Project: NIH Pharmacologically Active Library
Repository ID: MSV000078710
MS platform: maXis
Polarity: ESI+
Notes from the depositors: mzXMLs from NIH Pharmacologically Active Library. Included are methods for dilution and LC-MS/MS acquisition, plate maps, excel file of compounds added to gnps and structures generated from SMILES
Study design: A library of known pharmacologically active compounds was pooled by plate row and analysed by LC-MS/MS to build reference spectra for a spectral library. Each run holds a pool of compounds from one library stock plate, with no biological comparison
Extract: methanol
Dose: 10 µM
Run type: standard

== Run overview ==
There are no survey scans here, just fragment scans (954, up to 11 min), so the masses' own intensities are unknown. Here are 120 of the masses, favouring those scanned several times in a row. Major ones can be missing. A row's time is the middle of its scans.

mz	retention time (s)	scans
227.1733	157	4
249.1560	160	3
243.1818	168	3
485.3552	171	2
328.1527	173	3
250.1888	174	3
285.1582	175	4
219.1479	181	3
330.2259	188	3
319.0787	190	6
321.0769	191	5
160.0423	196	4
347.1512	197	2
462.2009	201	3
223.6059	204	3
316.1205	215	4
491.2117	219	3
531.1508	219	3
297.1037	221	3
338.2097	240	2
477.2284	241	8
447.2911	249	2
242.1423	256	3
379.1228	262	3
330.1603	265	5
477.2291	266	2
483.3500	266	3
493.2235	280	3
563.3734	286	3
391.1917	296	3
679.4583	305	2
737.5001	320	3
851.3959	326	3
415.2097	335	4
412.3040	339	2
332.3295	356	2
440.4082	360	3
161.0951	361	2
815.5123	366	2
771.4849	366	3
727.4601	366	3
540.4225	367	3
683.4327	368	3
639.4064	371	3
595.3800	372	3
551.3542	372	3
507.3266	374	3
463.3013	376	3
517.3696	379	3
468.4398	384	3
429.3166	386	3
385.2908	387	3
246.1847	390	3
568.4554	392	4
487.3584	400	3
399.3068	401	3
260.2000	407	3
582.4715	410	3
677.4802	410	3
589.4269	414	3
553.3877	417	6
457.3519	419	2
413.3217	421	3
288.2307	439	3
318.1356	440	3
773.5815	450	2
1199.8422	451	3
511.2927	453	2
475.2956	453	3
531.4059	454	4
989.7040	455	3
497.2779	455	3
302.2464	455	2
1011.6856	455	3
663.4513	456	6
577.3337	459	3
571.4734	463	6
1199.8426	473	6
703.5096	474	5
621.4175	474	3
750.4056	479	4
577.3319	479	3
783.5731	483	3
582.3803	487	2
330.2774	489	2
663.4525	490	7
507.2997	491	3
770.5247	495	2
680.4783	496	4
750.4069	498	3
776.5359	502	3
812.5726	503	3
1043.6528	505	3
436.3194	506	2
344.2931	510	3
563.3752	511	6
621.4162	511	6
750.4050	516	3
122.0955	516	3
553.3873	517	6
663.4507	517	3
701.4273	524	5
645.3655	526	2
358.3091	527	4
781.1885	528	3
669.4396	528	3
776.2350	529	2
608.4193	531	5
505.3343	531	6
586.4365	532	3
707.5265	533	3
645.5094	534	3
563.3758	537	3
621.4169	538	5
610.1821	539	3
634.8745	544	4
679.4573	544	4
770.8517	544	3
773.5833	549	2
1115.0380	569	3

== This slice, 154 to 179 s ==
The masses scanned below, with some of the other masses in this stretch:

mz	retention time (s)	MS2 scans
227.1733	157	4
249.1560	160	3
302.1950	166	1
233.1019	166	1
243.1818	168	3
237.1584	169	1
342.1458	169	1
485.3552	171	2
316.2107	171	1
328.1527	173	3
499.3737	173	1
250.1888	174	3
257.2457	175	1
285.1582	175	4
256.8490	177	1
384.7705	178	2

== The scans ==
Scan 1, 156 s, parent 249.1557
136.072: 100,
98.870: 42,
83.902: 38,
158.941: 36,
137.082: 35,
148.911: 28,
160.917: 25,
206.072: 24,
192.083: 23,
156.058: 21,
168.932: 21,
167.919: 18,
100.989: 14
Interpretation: The ion is C12H22N2NaO2+. This scan alone may not settle the call. Some main peaks are unassigned, so the spectrum may be mixed.

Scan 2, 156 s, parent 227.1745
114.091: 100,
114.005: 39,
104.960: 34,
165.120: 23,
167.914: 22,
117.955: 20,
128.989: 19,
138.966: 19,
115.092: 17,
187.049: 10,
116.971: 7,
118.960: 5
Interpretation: The ion is C12H23N2O2+. This scan alone may not settle the call. Some main peaks are unassigned, so the spectrum may be mixed.

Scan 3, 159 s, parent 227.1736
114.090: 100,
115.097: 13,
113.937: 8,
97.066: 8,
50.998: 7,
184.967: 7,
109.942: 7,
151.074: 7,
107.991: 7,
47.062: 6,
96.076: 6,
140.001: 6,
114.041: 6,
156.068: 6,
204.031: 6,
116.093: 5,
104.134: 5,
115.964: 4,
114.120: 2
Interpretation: Best ion formula, uncertain: C12H23N2O2+. This scan alone may not settle the call. Estimated probability 0.71.
Fragment ions:
- 97.066 C6H9O+
- 114.090 C6H12NO+

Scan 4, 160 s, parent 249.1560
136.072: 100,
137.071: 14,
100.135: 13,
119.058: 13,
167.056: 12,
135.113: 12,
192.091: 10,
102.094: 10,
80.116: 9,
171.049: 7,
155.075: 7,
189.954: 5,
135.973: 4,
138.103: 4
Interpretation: The ion is C12H22N2NaO2+. This scan alone may not settle the call. Estimated probability 0.94.
Fragment ions:
- 119.058 C5H8N2Na+
- 136.072 C6H11NNaO+
- 137.071 C7H9N2O+

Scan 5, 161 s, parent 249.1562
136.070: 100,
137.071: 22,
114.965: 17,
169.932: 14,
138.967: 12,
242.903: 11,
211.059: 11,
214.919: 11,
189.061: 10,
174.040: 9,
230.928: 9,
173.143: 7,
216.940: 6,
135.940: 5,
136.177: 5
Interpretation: The ion is C12H22N2NaO2+. This scan alone may not settle the call. Some main peaks are unassigned, so the spectrum may be mixed.

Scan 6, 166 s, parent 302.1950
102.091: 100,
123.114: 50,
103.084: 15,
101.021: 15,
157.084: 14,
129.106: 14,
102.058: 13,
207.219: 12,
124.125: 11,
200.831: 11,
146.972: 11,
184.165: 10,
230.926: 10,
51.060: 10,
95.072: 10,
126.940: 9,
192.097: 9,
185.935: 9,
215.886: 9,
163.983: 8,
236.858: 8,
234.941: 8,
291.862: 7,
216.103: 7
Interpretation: The ion is C15H28NO5+. This scan alone may not settle the call.

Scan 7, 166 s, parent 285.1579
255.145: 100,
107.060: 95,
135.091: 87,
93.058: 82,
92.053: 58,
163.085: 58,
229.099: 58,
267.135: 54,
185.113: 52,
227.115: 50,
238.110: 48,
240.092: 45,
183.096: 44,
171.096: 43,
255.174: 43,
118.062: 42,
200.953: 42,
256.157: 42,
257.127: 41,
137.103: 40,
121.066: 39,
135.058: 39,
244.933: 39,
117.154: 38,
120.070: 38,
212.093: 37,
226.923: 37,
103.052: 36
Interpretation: The ion is C17H21N2O2+.

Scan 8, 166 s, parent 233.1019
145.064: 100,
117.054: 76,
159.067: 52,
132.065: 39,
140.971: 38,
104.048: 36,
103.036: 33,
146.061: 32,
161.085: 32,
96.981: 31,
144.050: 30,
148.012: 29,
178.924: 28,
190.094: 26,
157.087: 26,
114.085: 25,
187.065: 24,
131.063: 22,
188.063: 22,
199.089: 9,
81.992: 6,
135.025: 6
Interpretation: The ion is C11H13N4O2+. Estimated probability 1.00.
Fragment ions:
- 81.992 C3NO2+
- 104.048 C7H6N+
- 146.061 C9H8NO+ loss of C2H5N3O
- 159.067 C8H7N4+ loss of C3H6O2

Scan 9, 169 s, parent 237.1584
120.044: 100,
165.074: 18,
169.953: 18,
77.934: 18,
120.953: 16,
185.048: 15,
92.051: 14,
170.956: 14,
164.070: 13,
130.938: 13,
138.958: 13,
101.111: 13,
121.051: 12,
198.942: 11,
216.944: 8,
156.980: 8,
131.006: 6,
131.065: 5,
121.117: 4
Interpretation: Ion C13H21N2O2+, likely [M+H]+ of C13H20N2O2; structure open. Some main peaks are unassigned, so the spectrum may be mixed.

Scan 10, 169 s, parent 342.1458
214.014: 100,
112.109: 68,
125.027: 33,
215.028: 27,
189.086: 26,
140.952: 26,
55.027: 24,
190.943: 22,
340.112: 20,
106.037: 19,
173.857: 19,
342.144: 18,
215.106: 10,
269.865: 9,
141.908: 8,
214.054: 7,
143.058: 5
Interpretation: The ion is C15H24N3O4S+. This scan alone may not settle the call.

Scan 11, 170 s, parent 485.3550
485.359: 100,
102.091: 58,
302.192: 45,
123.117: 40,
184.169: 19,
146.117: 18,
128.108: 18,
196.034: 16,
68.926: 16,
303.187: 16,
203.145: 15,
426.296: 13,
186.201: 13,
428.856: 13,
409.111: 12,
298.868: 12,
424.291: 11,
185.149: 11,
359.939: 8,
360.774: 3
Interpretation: [M+H]+ of C26H48N2O6; best candidate, uncertain: CC1(C)CC(OC(=O)CCC(=O)OC2CC(C)(C)N(CCO)C(C)(C)C2)CC(C)(C)N1CCO. This scan alone may not settle the call. Estimated probability 0.52.
Possible structures for C26H48N2O6 [M+H]+ (probability):
- CC1(C)CC(OC(=O)CCC(=O)OC2CC(C)(C)N(CCO)C(C)(C)C2)CC(C)(C)N1CCO 0.52
- CCON1C(C)(C)CC(OC(=O)CCC(=O)OC2CC(C)(C)N(OCC)C(C)(C)C2)CC1(C)C 0.03
- something else 0.45
Fragment ions:
- 102.091 C5H12NO+
- 123.117 C9H15+
- 128.108 C7H14NO+
- 146.117 C7H16NO2+
- 184.169 C11H22NO+
- 302.192 C15H28NO5+
- 485.359 C26H49N2O6+ precursor

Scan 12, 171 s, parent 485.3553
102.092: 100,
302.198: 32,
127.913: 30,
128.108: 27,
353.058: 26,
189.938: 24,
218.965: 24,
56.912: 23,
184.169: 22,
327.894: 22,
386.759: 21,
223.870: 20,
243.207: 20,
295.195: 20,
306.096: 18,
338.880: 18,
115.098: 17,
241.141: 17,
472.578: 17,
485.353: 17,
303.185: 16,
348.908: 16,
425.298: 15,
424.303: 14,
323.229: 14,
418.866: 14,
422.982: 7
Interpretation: [M+H]+ of C26H48N2O6; best candidate, uncertain: CC1(C)CC(OC(=O)CCC(=O)OC2CC(C)(C)N(CCO)C(C)(C)C2)CC(C)(C)N1CCO. This scan alone may not settle the call. Estimated probability 0.57.
Possible structures for C26H48N2O6 [M+H]+ (probability):
- CC1(C)CC(OC(=O)CCC(=O)OC2CC(C)(C)N(CCO)C(C)(C)C2)CC(C)(C)N1CCO 0.57
- CCON1C(C)(C)CC(OC(=O)CCC(=O)OC2CC(C)(C)N(OCC)C(C)(C)C2)CC1(C)C 0.03
- something else 0.40
Fragment ions:
- 102.092 C5H12NO+
- 128.108 C7H14NO+
- 184.169 C11H22NO+
- 302.198 C15H28NO5+
- 424.303 C24H42NO5+ loss of C2H7NO
- 425.298 C23H41N2O5+ loss of C3H8O
- 485.353 C26H49N2O6+ precursor

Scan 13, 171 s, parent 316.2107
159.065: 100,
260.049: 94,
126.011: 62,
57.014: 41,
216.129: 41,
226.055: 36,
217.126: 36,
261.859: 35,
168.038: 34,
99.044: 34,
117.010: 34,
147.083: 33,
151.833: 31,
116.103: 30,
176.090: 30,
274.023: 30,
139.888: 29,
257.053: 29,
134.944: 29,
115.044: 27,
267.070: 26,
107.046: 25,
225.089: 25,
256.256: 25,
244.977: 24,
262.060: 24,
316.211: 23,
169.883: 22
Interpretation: Best ion formula, uncertain: C16H30NO5+. This scan alone may not settle the call. Some main peaks are unassigned, so the spectrum may be mixed.

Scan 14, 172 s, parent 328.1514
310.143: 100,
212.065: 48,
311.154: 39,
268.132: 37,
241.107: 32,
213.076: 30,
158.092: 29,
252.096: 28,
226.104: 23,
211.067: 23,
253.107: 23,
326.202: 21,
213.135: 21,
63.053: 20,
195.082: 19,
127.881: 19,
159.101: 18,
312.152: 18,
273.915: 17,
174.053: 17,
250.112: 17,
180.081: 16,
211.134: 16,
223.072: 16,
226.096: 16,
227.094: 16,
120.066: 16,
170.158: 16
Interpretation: [M+H]+ of C19H21NO4; best candidate, uncertain: Naloxone, C=CCN1CCC23c4c5ccc(O)c4OC2C(=O)CCC3(O)C1C5. Estimated probability 0.57.
Possible structures for C19H21NO4 [M+H]+ (probability):
- Naloxone, C=CCN1CCC23c4c5ccc(O)c4OC2C(=O)CCC3(O)C1C5 0.57
- something else 0.43
Fragment ions:
- 120.066 C4H10NO3+
- 159.101 C8H15O3+
- 174.053 C10H8NO2+
- 180.081 C13H10N+
- 223.072 C15H11O2+
- 268.132 C17H18NO2+ loss of C2H4O2
- 310.143 C19H20NO3+ loss of H2O

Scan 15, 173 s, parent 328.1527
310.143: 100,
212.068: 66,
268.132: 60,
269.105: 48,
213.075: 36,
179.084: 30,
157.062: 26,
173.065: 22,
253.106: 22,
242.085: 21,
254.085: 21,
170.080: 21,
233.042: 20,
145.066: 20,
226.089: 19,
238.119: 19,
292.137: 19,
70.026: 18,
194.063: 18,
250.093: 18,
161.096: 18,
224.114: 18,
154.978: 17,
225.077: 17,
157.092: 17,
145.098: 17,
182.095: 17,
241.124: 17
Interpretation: [M+H]+ of C19H21NO4; best candidate, uncertain: Naloxone, C=CCN1CCC23c4c5ccc(O)c4OC2C(=O)CCC3(O)C1C5. Estimated probability 0.61. Class: Phenanthrenes and derivatives.
Possible structures for C19H21NO4 [M+H]+ (probability):
- Naloxone, C=CCN1CCC23c4c5ccc(O)c4OC2C(=O)CCC3(O)C1C5 0.61
- something else 0.39
Fragment ions:
- 145.066 C10H9O+
- 161.096 C11H13O+
- 170.080 C8H12NO3+
- 179.084 C14H11+
- 182.095 C13H12N+
- 212.068 C13H10NO2+
- 241.124 C16H17O2+ loss of C3H5NO2
- 268.132 C17H18NO2+ loss of C2H4O2
- 310.143 C19H20NO3+ loss of H2O

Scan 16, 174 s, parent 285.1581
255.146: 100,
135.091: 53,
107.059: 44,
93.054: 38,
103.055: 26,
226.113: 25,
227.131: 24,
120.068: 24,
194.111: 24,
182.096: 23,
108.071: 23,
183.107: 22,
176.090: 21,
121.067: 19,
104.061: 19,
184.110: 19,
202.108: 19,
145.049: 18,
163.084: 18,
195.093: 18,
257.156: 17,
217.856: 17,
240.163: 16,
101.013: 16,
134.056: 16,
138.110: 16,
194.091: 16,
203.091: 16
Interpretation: C17H20N2O2, seen as [M+H]+; assigned to tropicamide, CCN(Cc1ccncc1)C(=O)C(CO)c1ccccc1. Estimated probability 1.00.
Possible structures for C17H20N2O2 [M+H]+ (probability):
- tropicamide, CCN(Cc1ccncc1)C(=O)C(CO)c1ccccc1 1.00
- something else 0.00
Fragment ions:
- 103.055 C8H7+
- 107.059 C6H7N2+
- 135.091 C8H11N2+
- 163.084 C9H11N2O+
- 182.096 C13H12N+
- 184.110 C13H14N+
- 195.093 C13H11N2+ loss of C4H10O2
- 255.146 C16H19N2O+ loss of CH2O

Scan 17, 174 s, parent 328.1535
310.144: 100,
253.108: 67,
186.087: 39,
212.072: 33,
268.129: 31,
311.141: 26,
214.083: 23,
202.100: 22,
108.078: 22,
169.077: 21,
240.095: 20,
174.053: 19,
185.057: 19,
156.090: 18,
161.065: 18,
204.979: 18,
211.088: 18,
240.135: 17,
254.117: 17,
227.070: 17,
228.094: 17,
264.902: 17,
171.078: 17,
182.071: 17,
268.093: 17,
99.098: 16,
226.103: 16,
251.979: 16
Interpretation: [M+H]+ of C19H21NO4; best candidate, uncertain: Naloxone, C=CCN1CCC23c4c5ccc(O)c4OC2C(=O)CCC3(O)C1C5. Some main peaks are unassigned, so the spectrum may be mixed.

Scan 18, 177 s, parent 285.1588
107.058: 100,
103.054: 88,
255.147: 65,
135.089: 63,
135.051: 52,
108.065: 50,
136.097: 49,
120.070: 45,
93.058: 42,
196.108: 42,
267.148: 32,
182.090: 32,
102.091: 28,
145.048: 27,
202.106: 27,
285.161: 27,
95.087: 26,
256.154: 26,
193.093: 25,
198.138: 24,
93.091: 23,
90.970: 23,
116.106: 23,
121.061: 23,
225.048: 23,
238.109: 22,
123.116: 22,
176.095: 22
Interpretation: C17H20N2O2, seen as [M+H]+; assigned to tropicamide, CCN(Cc1ccncc1)C(=O)C(CO)c1ccccc1. Some main peaks are unassigned, so the spectrum may be mixed.

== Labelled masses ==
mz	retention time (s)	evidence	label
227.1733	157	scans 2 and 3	probably C12H23N2O2+ (the spectrum may be mixed)
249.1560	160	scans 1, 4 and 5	probably C12H22N2NaO2+ (the spectrum may be mixed)
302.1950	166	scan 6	probably C15H28NO5+
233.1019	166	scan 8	C11H13N4O2+
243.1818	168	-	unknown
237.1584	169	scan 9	probably C13H20N2O2 [M+H]+ (the spectrum may be mixed)
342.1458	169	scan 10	probably C15H24N3O4S+
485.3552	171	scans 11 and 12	tentatively CC1(C)CC(OC(=O)CCC(=O)OC2CC(C)(C)N(CCO)C(C)(C)C2)CC(C)(C)N1CCO, C26H48N2O6 [M+H]+, usually a lab contaminant
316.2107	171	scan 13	tentatively C16H30NO5+ (the spectrum may be mixed)
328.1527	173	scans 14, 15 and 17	tentatively Naloxone, C19H21NO4 [M+H]+
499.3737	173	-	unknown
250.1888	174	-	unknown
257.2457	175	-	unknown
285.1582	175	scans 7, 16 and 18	tropicamide, C17H20N2O2 [M+H]+
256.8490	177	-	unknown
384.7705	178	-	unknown